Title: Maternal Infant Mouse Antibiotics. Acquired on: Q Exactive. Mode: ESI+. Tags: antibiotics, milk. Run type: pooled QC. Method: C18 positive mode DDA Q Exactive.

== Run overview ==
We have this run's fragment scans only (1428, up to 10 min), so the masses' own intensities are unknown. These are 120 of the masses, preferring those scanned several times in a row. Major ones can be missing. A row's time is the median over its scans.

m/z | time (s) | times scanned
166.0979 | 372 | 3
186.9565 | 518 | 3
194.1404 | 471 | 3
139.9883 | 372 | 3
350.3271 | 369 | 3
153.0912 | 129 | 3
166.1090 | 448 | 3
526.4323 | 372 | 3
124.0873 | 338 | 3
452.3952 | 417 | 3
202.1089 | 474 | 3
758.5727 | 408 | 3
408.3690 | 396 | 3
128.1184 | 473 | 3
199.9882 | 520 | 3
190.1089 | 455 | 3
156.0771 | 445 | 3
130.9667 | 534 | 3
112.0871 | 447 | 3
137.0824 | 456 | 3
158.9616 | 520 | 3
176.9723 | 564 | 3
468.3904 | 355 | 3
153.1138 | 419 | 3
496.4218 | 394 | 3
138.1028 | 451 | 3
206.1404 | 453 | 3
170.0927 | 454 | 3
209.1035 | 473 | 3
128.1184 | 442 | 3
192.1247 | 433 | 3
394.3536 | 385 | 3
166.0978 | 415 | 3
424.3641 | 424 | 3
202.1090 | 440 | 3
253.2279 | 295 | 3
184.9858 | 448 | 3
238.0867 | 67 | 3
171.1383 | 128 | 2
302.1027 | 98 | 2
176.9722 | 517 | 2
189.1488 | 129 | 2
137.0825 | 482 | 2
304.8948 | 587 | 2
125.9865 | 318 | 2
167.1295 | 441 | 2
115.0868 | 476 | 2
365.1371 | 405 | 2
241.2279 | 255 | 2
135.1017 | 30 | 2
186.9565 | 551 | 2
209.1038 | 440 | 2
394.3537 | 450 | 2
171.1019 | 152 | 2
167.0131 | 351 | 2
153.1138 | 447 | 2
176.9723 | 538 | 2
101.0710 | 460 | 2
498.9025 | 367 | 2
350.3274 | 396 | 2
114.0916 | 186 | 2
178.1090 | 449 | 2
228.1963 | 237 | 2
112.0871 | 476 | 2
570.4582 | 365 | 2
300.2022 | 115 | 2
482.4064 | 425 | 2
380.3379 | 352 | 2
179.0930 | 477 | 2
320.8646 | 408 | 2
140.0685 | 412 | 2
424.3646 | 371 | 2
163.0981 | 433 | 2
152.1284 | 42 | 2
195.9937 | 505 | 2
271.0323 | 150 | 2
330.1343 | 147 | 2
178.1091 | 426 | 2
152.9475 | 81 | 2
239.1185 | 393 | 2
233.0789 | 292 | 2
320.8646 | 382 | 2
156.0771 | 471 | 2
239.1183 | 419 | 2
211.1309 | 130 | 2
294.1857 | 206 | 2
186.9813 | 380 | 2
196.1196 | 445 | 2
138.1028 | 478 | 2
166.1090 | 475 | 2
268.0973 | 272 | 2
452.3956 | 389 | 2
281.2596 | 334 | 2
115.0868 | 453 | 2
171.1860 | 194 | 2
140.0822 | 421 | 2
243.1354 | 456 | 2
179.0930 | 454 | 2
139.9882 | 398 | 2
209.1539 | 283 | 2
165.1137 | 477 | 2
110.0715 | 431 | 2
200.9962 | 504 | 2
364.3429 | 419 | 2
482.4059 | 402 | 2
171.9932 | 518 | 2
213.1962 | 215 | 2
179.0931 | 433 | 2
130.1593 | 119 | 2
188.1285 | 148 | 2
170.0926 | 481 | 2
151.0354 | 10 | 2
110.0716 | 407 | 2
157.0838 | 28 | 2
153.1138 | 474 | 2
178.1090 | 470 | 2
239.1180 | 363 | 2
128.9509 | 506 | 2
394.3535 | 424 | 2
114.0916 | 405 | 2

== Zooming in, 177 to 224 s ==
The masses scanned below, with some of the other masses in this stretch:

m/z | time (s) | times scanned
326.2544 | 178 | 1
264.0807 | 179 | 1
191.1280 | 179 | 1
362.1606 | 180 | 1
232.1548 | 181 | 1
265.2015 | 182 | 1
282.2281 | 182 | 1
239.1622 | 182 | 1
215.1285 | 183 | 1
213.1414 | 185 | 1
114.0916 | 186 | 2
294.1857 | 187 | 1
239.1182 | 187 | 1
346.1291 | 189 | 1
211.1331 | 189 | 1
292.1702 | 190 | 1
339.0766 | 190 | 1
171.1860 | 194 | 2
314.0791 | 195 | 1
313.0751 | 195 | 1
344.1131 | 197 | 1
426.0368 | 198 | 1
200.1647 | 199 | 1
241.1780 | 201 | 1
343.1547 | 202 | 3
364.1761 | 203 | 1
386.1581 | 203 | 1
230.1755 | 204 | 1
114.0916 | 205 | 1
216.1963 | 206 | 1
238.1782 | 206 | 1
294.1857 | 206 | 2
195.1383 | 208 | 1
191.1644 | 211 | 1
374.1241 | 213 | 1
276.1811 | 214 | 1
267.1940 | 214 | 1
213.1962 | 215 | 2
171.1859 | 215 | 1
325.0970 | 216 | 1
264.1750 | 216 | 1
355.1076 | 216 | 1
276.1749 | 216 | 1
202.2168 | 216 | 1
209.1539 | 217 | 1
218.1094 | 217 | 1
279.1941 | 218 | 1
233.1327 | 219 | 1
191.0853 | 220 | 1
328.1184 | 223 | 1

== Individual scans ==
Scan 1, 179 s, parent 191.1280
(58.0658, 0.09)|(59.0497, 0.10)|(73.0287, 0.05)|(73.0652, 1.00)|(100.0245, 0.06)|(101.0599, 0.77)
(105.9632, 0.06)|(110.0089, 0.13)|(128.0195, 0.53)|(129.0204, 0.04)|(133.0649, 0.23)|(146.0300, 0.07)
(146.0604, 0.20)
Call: Likely formula C9H18O4 ([M+H]+, ion C9H19O4+). Confidence 0.94.
Peak assignments:
  59.0497 C3H7O+ loss of C6H12O3
  73.0287 C3H5O2+ loss of C6H14O2
  73.0652 C4H9O+ loss of C5H10O3
  101.0599 C5H9O2+ loss of C4H10O2
Candidates for C9H18O4 [M+H]+, with the chance of each:
  1-(1-methoxypropan-2-yloxy)propan-2-yl acetate, COCC(C)OCC(C)OC(C)=O, p=0.35
  other, p=0.65

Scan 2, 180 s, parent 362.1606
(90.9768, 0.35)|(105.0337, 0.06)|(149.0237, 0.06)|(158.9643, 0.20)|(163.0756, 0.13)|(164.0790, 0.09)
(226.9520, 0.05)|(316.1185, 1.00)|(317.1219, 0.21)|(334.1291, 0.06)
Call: Likely formula C19H23NO6 ([M+H]+, ion C19H24NO6+). Confidence 0.90.
Peak assignments:
  105.0337 C7H5O+
  149.0237 C8H5O3+
  163.0756 C10H11O2+ loss of C9H13NO4
  316.1185 C17H18NO5+ loss of C2H6O
  334.1291 C17H20NO6+ loss of C2H4

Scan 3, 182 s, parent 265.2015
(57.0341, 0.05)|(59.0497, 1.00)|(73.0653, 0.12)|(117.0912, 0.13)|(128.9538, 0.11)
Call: Likely formula C13H28O5 ([M+H]+, ion C13H29O5+). Confidence 0.98. Class: Organooxygen compounds.
Peak assignments:
  57.0341 C3H5O+
  59.0497 C3H7O+
  73.0653 C4H9O+ loss of C9H20O4
  117.0912 C6H13O2+ loss of C7H16O3
Candidates for C13H28O5 [M+H]+, with the chance of each:
  COCC(C)OCC(C)OCC(C)OCC(C)O, p=0.09
  2-[2-[2-(2-methoxypropoxy)propoxy]propoxy]propan-1-ol, COC(C)COC(C)COC(C)COC(C)CO, p=0.08
  other, p=0.83

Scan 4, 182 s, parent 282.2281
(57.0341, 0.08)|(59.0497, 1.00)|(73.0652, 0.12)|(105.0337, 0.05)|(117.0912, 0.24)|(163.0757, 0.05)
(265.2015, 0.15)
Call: Comes out with scan 3, and together they fit one molecule, C13H28O5, as [M+H]+ there and [M+NH4]+ here. So this ion is probably C13H32NO5+.
Peak assignments:
  57.0341 C3H5O+
  59.0497 C3H7O+
  73.0652 C4H9O+
  117.0912 C6H13O2+
  265.2015 C13H29O5+ loss of NH3
Candidates for C13H28O5 [M+NH4]+, with the chance of each:
  3-[3-[3-(3-methoxypropoxy)propoxy]propoxy]propan-1-ol, COCCCOCCCOCCCOCCCO, p=0.10
  COCC(C)OCC(C)OCC(C)OCC(C)O, p=0.06
  other, p=0.84

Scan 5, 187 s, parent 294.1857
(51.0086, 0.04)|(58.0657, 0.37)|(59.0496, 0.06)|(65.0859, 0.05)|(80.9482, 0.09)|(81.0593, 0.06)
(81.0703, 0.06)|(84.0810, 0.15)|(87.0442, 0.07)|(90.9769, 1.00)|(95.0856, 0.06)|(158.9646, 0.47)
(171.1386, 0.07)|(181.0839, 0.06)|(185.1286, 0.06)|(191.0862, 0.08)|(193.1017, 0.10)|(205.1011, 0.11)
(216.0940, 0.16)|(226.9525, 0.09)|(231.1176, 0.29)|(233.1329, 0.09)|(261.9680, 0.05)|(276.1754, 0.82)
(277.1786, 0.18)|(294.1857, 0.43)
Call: Likely formula C20H23NO ([M+H]+, ion C20H24NO+). Confidence 0.96. Class: Dibenzocycloheptenes.
Peak assignments:
  58.0657 C3H8N+
  59.0496 C3H7O+
  81.0703 C6H9+
  84.0810 C5H10N+
  95.0856 C7H11+ loss of C13H13NO
  191.0862 C15H11+ loss of C5H13NO
  193.1017 C15H13+ loss of C5H11NO
  205.1011 C16H13+ loss of C4H11NO
  216.0940 C17H12+•
  231.1176 C18H15+
  233.1329 C18H17+ loss of C2H7NO
  276.1754 C20H22N+ loss of H2O
  294.1857 C20H24NO+ precursor

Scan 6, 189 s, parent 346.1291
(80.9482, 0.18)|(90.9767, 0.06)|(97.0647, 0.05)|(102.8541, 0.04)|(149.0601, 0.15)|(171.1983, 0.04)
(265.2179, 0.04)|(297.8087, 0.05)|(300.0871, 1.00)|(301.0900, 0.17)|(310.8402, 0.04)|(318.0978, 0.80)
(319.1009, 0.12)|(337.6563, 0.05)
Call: Likely formula C18H19NO6 ([M+H]+, ion C18H20NO6+). Confidence 0.94.
Peak assignments:
  97.0647 C6H9O+
  149.0601 C9H9O2+ loss of C9H11NO4
  300.0871 C16H14NO5+ loss of C2H6O
  318.0978 C16H16NO6+ loss of C2H4

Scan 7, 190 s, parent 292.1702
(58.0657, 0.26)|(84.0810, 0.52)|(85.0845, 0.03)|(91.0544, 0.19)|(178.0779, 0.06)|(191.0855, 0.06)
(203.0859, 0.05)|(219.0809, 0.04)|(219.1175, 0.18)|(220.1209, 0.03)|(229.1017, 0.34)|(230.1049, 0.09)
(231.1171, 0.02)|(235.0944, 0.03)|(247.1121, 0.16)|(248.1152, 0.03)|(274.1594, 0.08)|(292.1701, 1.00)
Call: Likely formula C20H21NO ([M+H]+, ion C20H22NO+). Confidence 0.90. Class: Dibenzocycloheptenes.
Peak assignments:
  58.0657 C3H8N+
  84.0810 C5H10N+
  91.0544 C7H7+
  178.0779 C14H10+•
  191.0855 C15H11+ loss of C5H11NO
  203.0859 C16H11+ loss of C4H11NO
  219.0809 C16H11O+ loss of C4H11N
  219.1175 C17H15+ loss of C3H7NO
  229.1017 C18H13+
  231.1171 C18H15+ loss of C2H7NO
  247.1121 C18H15O+ loss of C2H7N
  274.1594 C20H20N+ loss of H2O
  292.1701 C20H22NO+ precursor
Candidates for C20H21NO [M+H]+, with the chance of each:
  CN(C)CCC=C1c2ccccc2C2OC2c2ccccc21, p=0.24
  CN(C)CCC=C1c2ccccc2CC(=O)c2ccccc21 (in silico), p=0.14
  other, p=0.62

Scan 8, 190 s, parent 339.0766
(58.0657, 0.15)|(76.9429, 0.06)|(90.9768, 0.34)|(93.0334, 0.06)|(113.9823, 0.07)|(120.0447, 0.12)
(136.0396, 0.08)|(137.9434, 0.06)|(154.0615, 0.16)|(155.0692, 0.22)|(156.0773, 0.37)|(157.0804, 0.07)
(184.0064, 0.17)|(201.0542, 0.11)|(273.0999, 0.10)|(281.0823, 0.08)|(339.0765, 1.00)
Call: Likely formula C13H14N4O5S ([M+H]+, ion C13H15N4O5S+). Confidence 0.94. Class: Benzene and substituted derivatives.
Peak assignments:
  58.0657 C3H8N+
  93.0334 C6H5O+
  113.9823 C3NO4+
  120.0447 C7H6NO+
  136.0396 C7H6NO2+
  154.0615 C6H8N3O2+ loss of C7H7NO3S
  155.0692 C6H9N3O2+•
  156.0773 C6H10N3O2+ loss of C7H5NO3S
  184.0064 C7H6NO3S+ loss of C6H9N3O2
  339.0765 C13H15N4O5S+ precursor
Candidates for C13H14N4O5S [M+H]+, with the chance of each:
  COc1cc(NS(=O)(=O)c2ccc(NC=O)cc2)nc(OC)n1, p=0.48
  COc1cc(OC)nc(NS(=O)(=O)c2ccc(NC=O)cc2)n1 (in silico), p=0.07
  other, p=0.45

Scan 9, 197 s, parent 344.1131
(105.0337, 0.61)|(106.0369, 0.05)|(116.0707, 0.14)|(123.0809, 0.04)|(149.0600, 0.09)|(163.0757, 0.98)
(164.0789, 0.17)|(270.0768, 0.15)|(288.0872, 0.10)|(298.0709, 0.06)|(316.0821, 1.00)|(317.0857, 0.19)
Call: Likely formula C18H17NO6 ([M+H]+, ion C18H18NO6+). A better scan would help confirm this. Confidence 0.72.
Peak assignments:
  105.0337 C7H5O+
  116.0707 C5H10NO2+
  123.0809 C8H11O+
  149.0600 C9H9O2+ loss of C9H9NO4
  163.0757 C10H11O2+ loss of C8H7NO4
  270.0768 C15H12NO4+ loss of C3H6O2
  288.0872 C15H14NO5+ loss of C3H4O
  298.0709 C16H12NO5+ loss of C2H6O
  316.0821 C16H14NO6+ loss of C2H4

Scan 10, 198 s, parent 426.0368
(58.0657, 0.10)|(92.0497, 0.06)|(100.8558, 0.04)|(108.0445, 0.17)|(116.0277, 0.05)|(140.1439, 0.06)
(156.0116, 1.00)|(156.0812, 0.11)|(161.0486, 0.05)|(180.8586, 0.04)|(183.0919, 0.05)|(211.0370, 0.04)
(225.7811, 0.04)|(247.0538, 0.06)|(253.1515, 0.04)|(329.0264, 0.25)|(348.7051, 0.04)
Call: Likely formula C15H15N5O4S3 ([M+H]+, ion C15H16N5O4S3+). Confidence 0.96. Class: Benzene and substituted derivatives.
Peak assignments:
  58.0657 C3H8N+
  92.0497 C6H6N+
  108.0445 C6H6NO+
  116.0277 C3H6N3S+
  156.0116 C6H6NO2S+
  156.0812 C11H10N+
  161.0486 C4H9N4OS+
  211.0370 C9H11N2S2+
  247.0538 C12H11N2O2S+ loss of C3H5N3O2S2
Candidates for C15H15N5O4S3 [M+H]+, with the chance of each:
  Cc1nnc(NS(=O)(=O)c2ccc(NS(=O)(=O)c3ccc(N)cc3)cc2)s1 (in silico), p=0.22
  other, p=0.78

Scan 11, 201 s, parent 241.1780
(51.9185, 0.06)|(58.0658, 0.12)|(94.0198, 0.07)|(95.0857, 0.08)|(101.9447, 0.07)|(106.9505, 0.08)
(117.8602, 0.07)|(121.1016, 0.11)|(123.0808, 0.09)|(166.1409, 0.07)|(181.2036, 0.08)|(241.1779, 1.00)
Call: Ion formula C12H26NaO3+; adduct and structure open. Another ion of the same compound would help confirm this.

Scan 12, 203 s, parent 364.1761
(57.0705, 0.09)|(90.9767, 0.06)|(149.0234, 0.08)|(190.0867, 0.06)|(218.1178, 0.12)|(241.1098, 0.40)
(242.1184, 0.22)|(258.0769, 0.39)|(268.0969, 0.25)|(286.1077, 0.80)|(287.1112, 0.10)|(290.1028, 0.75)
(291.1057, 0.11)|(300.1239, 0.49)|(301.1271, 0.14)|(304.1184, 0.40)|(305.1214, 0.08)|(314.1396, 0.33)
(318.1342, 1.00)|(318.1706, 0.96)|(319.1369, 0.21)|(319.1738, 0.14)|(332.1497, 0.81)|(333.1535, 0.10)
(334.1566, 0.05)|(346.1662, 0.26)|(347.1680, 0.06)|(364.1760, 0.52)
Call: Likely formula C19H25NO6 ([M+H]+, ion C19H26NO6+). Confidence 0.98.
Peak assignments:
  57.0705 C4H9+
  149.0234 C8H5O3+
  190.0867 C11H12NO2+ loss of C8H14O4
  218.1178 C13H16NO2+ loss of C6H10O4
  241.1098 C15H15NO2+•
  242.1184 C15H16NO2+ loss of C4H10O4
  268.0969 C16H14NO3+
  286.1077 C16H16NO4+
  290.1028 C15H16NO5+ loss of C4H10O
  300.1239 C17H18NO4+
  304.1184 C16H18NO5+ loss of C3H8O
  314.1396 C18H20NO4+
  318.1342 C17H20NO5+ loss of C2H6O
  318.1706 C18H24NO4+ loss of CH2O2
  332.1497 C18H22NO5+ loss of CH4O
  346.1662 C19H24NO5+ loss of H2O
  364.1760 C19H26NO6+ precursor

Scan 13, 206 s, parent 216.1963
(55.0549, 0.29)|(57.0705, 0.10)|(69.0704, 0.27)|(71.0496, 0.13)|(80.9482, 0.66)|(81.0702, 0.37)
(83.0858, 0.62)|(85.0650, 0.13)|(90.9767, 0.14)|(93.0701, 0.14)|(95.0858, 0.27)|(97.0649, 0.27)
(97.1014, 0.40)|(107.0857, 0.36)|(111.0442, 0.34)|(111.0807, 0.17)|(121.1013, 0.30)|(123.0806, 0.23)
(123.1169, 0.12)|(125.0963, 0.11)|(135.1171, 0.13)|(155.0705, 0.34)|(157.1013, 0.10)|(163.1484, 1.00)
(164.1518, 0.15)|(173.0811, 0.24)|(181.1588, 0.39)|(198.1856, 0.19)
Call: Ion formula C12H26NO2+; adduct and structure open. Confidence 1.00.
Peak assignments:
  55.0549 C4H7+ loss of C8H19NO2
  57.0705 C4H9+ loss of C8H17NO2
  69.0704 C5H9+ loss of C7H17NO2
  71.0496 C4H7O+ loss of C8H19NO
  81.0702 C6H9+
  83.0858 C6H11+ loss of C6H15NO2
  85.0650 C5H9O+ loss of C7H17NO
  93.0701 C7H9+
  95.0858 C7H11+
  97.0649 C6H9O+
  97.1014 C7H13+ loss of C5H13NO2
  107.0857 C8H11+
  111.0807 C7H11O+
  121.1013 C9H13+
  123.1169 C9H15+
  135.1171 C10H15+
  163.1484 C12H19+ loss of 2 H2O + NH3
  181.1588 C12H21O+ loss of H2O + NH3
  198.1856 C12H24NO+ loss of H2O
Candidates for C12H25NO2 [M+H]+, with the chance of each:
  12-hydroxydodecanamide, NC(=O)CCCCCCCCCCCO, p=0.15
  3-hydroxydodecanamide, CCCCCCCCCC(O)CC(N)=O, p=0.07
  other, p=0.78

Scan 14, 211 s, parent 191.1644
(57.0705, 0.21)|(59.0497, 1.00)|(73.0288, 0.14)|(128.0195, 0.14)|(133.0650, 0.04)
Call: Likely formula C10H22O3 ([M+H]+, ion C10H23O3+). Confidence 0.97. Class: Organooxygen compounds.
Peak assignments:
  57.0705 C4H9+ loss of C6H14O3
  59.0497 C3H7O+ loss of C7H16O2
  73.0288 C3H5O2+
Candidates for C10H22O3 [M+H]+, with the chance of each:
  1-(1-butoxypropan-2-yloxy)propan-2-ol, CCCCOCC(C)OCC(C)O, p=0.22
  2-(2-butoxypropoxy)propan-1-ol, CCCCOC(C)COC(C)CO, p=0.06
  3-(3-butoxypropoxy)propan-1-ol, CCCCOCCCOCCCO (in silico), p=0.04
  other, p=0.68

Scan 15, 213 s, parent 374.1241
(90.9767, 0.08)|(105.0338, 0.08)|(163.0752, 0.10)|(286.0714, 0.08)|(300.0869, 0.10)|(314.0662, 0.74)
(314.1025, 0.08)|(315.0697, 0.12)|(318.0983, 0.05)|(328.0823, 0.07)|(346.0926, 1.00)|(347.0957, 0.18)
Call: Best ion formula, uncertain: C19H20NO7+. Confidence 0.82.
Peak assignments:
  105.0338 C7H5O+
  163.0752 C10H11O2+
  286.0714 C15H12NO5+ loss of C4H8O2
  300.0869 C16H14NO5+ loss of C3H6O2
  314.0662 C16H12NO6+ loss of C3H8O
  314.1025 C17H16NO5+ loss of C2H4O2
  318.0983 C16H16NO6+ loss of C3H4O
  328.0823 C17H14NO6+ loss of C2H6O
  346.0926 C17H16NO7+ loss of C2H4

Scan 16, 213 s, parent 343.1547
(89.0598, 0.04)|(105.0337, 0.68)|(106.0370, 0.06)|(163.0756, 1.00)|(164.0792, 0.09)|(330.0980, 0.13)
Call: [M+H]+ of C20H22O5; best candidate, uncertain: Di(propylene glycol) dibenzoate, CC(COCC(C)OC(=O)c1ccccc1)OC(=O)c1ccccc1. Confidence 0.60. Class: Benzene and substituted derivatives.
Peak assignments:
  105.0337 C7H5O+
  163.0756 C10H11O2+ loss of C10H12O3
Candidates for C20H22O5 [M+H]+, with the chance of each:
  Di(propylene glycol) dibenzoate, CC(COCC(C)OC(=O)c1ccccc1)OC(=O)c1ccccc1, p=0.60
  2-(2-benzoyloxypropoxy)propyl benzoate, CC(COC(=O)c1ccccc1)OCC(C)OC(=O)c1ccccc1, p=0.11
  3-(3-benzoyloxypropoxy)propyl benzoate, O=C(OCCCOCCCOC(=O)c1ccccc1)c1ccccc1, p=0.10
  2-(1-benzoyloxypropan-2-yloxy)propyl benzoate, CC(COC(=O)c1ccccc1)OC(C)COC(=O)c1ccccc1, p=0.09
  other, p=0.10

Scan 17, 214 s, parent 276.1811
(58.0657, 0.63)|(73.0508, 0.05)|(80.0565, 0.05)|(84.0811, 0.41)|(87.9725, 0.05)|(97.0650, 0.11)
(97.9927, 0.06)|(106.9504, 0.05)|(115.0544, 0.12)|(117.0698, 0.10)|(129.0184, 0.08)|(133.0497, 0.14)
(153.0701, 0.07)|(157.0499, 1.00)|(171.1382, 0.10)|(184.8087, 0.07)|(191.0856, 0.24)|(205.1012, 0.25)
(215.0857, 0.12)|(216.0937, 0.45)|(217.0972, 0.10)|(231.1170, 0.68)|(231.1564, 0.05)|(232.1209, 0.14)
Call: Fragments with one fitting formula: 171.1382 C10H19O2+, 133.0497 C5H9O4+, 97.0650 C6H9O+, 84.0811 C5H10N+, 58.0657 C3H8N+. Possible markers: 84.0811 (lysine or pipecolate immonium).

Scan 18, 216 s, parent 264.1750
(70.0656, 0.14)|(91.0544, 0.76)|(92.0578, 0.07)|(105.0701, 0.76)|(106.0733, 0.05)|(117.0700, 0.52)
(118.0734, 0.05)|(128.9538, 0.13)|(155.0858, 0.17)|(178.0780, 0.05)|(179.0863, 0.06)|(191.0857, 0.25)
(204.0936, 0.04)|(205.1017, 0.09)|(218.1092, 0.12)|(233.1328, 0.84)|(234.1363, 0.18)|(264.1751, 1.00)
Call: Likely Nortriptyline, CNCCC=C1c2ccccc2CCc2ccccc21 (C19H21N, [M+H]+). Confidence 0.74. Class: Dibenzocycloheptenes.
Peak assignments:
  70.0656 C4H8N+ loss of C15H14
  91.0544 C7H7+ benzyl/tropylium
  105.0701 C8H9+ loss of C11H13N
  117.0700 C9H9+ loss of C10H13N
  155.0858 C12H11+ loss of C7H11N
  179.0863 C14H11+ loss of C5H11N
  191.0857 C15H11+ loss of C4H11N
  205.1017 C16H13+ from *C=C1c2ccccc2CCc2ccccc21
  218.1092 C17H14+•
  233.1328 C18H17+ loss of CH5N
  264.1751 C19H22N+ precursor
Candidates for C19H21N [M+H]+, with the chance of each:
  Nortriptyline, CNCCC=C1c2ccccc2CCc2ccccc21, p=0.74
  other, p=0.26

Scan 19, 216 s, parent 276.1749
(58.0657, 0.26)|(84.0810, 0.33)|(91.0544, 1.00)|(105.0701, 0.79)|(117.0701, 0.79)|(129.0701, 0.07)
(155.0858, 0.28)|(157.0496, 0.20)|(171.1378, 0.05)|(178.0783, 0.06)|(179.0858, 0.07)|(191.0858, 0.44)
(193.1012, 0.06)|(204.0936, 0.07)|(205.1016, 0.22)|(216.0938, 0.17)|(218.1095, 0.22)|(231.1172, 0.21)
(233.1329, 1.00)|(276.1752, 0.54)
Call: Likely formula C20H21N ([M+H]+, ion C20H22N+). Confidence 0.79. Class: Dibenzocycloheptenes.
Peak assignments:
  58.0657 C3H8N+
  84.0810 C5H10N+ loss of C15H12
  91.0544 C7H7+ loss of C13H15N
  105.0701 C8H9+ loss of C12H13N
  117.0701 C9H9+ loss of C11H13N
  129.0701 C10H9+ loss of C10H13N
  155.0858 C12H11+ loss of C8H11N
  179.0858 C14H11+ loss of C6H11N
  191.0858 C15H11+ loss of C5H11N
  193.1012 C15H13+ loss of C5H9N
  205.1016 C16H13+ loss of C4H9N
  216.0938 C17H12+•
  218.1095 C17H14+•
  231.1172 C18H15+ loss of C2H7N
  233.1329 C18H17+ loss of C2H5N
  276.1752 C20H22N+ precursor

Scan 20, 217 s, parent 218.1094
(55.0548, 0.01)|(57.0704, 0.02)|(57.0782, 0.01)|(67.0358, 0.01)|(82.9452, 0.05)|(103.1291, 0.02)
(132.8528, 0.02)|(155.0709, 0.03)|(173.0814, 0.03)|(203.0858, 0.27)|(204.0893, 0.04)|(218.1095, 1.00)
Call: Ranked ion formulas (unconfirmed): C12H13FN3+, score 0.13.

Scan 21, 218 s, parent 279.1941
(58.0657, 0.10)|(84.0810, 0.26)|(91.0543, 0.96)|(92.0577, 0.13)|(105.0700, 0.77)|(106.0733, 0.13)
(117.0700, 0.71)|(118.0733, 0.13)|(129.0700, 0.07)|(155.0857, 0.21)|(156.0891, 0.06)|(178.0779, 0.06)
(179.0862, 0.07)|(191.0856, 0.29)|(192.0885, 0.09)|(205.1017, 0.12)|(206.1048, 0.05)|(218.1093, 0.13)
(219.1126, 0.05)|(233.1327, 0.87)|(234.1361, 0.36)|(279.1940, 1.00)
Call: Best ion formula, uncertain: C20H24N+. The selected precursor is its M+1 isotope peak. Confidence 0.89.

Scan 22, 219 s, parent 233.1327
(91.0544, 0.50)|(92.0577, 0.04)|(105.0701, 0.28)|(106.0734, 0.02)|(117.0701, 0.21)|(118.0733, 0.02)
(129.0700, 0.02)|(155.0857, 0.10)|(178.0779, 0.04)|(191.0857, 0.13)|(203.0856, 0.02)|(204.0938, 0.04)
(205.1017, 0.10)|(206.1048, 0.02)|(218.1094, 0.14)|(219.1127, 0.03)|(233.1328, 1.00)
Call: Ion formula C18H17+; adduct and structure open. Confidence 1.00.
Peak assignments:
  91.0544 C7H7+ loss of C11H10
  105.0701 C8H9+ loss of C10H8
  117.0701 C9H9+ loss of C9H8
  129.0700 C10H9+ loss of C8H8
  155.0857 C12H11+ loss of C6H6
  191.0857 C15H11+ loss of C3H6
  203.0856 C16H11+ loss of C2H6
  205.1017 C16H13+ loss of C2H4
  218.1094 C17H14+•
  233.1328 C18H17+ precursor

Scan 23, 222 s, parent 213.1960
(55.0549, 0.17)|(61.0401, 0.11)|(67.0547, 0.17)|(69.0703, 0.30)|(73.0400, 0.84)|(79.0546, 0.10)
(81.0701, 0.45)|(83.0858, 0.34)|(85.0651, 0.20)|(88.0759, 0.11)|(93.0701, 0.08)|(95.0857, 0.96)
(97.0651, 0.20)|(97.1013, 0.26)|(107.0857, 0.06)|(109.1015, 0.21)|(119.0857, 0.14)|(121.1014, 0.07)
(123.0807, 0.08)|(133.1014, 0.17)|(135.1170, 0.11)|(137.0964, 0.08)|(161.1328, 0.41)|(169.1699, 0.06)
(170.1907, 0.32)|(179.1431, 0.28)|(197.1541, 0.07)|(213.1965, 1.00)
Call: Likely formula C12H24N2O ([M+H]+, ion C12H25N2O+). Confidence 0.78.
Peak assignments:
  55.0549 C4H7+ loss of C8H18N2O
  67.0547 C5H7+ loss of C7H18N2O
  69.0703 C5H9+ loss of C7H16N2O
  73.0400 C2H5N2O+ loss of C10H20
  79.0546 C6H7+
  81.0701 C6H9+ loss of C6H16N2O
  83.0858 C6H11+ loss of C6H14N2O
  85.0651 C5H9O+ loss of C7H16N2
  88.0759 C4H10NO+ loss of C8H15N
  93.0701 C7H9+
  95.0857 C7H11+ loss of C5H14N2O
  97.0651 C6H9O+ loss of C6H16N2
  97.1013 C7H13+ loss of C5H12N2O
  107.0857 C8H11+
  109.1015 C8H13+ loss of C4H12N2O
  121.1014 C9H13+
  135.1170 C10H15+
  169.1699 C10H21N2+ loss of C2H4O
  170.1907 C11H24N+ loss of HNCO
  213.1965 C12H25N2O+ precursor
Candidates for C12H24N2O [M+H]+, with the chance of each:
  C=CCCCCCCCCCNC(N)=O (in silico), p=0.20
  other, p=0.80

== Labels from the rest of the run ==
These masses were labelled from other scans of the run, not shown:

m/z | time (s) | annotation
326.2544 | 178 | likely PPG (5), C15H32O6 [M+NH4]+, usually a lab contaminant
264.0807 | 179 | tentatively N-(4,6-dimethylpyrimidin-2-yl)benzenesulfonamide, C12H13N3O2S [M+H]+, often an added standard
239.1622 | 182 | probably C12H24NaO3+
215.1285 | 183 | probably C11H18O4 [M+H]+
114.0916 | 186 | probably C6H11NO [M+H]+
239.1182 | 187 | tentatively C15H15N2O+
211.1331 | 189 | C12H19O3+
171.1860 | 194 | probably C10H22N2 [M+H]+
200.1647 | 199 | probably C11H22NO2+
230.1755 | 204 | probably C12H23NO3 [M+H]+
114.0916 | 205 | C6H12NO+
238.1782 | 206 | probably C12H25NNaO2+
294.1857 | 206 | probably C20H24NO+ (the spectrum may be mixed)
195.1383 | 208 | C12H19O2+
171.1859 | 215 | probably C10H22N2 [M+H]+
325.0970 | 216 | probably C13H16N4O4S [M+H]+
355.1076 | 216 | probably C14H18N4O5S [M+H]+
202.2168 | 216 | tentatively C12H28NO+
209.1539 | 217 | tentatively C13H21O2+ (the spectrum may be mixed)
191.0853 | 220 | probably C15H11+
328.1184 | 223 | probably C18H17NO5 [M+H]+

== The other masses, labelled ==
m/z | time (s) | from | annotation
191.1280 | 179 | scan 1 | probably C9H18O4 [M+H]+
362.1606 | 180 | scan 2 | probably C19H23NO6 [M+H]+
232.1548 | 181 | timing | probably [M+NH4]+ of the molecule that gives 215.1285 (C11H18O4)
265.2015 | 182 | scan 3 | probably C13H28O5 [M+H]+
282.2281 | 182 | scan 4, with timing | probably [M+NH4]+ of the molecule that gives 265.2015 (C13H28O5)
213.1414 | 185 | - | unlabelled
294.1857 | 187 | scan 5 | probably C20H23NO [M+H]+
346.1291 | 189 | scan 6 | probably C18H19NO6 [M+H]+
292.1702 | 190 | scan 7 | probably C20H21NO [M+H]+
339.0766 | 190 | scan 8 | probably C13H14N4O5S [M+H]+
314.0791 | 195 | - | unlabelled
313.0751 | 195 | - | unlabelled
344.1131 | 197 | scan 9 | probably C18H17NO6 [M+H]+
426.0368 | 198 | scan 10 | probably C15H15N5O4S3 [M+H]+
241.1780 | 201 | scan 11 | probably C12H26NaO3+
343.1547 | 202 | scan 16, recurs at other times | tentatively Di(propylene glycol) dibenzoate, C20H22O5 [M+H]+, usually a lab contaminant (perhaps background, or a peak's tail)
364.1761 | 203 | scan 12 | probably C19H25NO6 [M+H]+
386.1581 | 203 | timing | probably [M+Na]+ of the molecule that gives 364.1761 (C19H25NO6)
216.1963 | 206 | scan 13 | C12H26NO2+
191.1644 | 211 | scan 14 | probably C10H22O3 [M+H]+
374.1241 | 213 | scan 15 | tentatively C19H20NO7+
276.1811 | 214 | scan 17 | unlabelled
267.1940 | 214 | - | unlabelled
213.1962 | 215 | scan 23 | probably C12H24N2O [M+H]+
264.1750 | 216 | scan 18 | likely Nortriptyline, C19H21N [M+H]+
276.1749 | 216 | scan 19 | probably C20H21N [M+H]+
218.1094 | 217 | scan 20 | unlabelled
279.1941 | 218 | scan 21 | perhaps an isotope peak of C20H24N+
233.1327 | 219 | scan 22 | C18H17+

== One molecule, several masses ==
- At 182 s, 2 masses probably come from one molecule, C13H28O5: 265.2015 [M+H]+ and 282.2281 [M+NH4]+.
- At 183 s, 2 masses probably come from one molecule, C11H18O4: 215.1285 [M+H]+ and 232.1548 [M+NH4]+.
- At 203 s, 2 masses probably come from one molecule, C19H25NO6: 364.1761 [M+H]+ and 386.1581 [M+Na]+.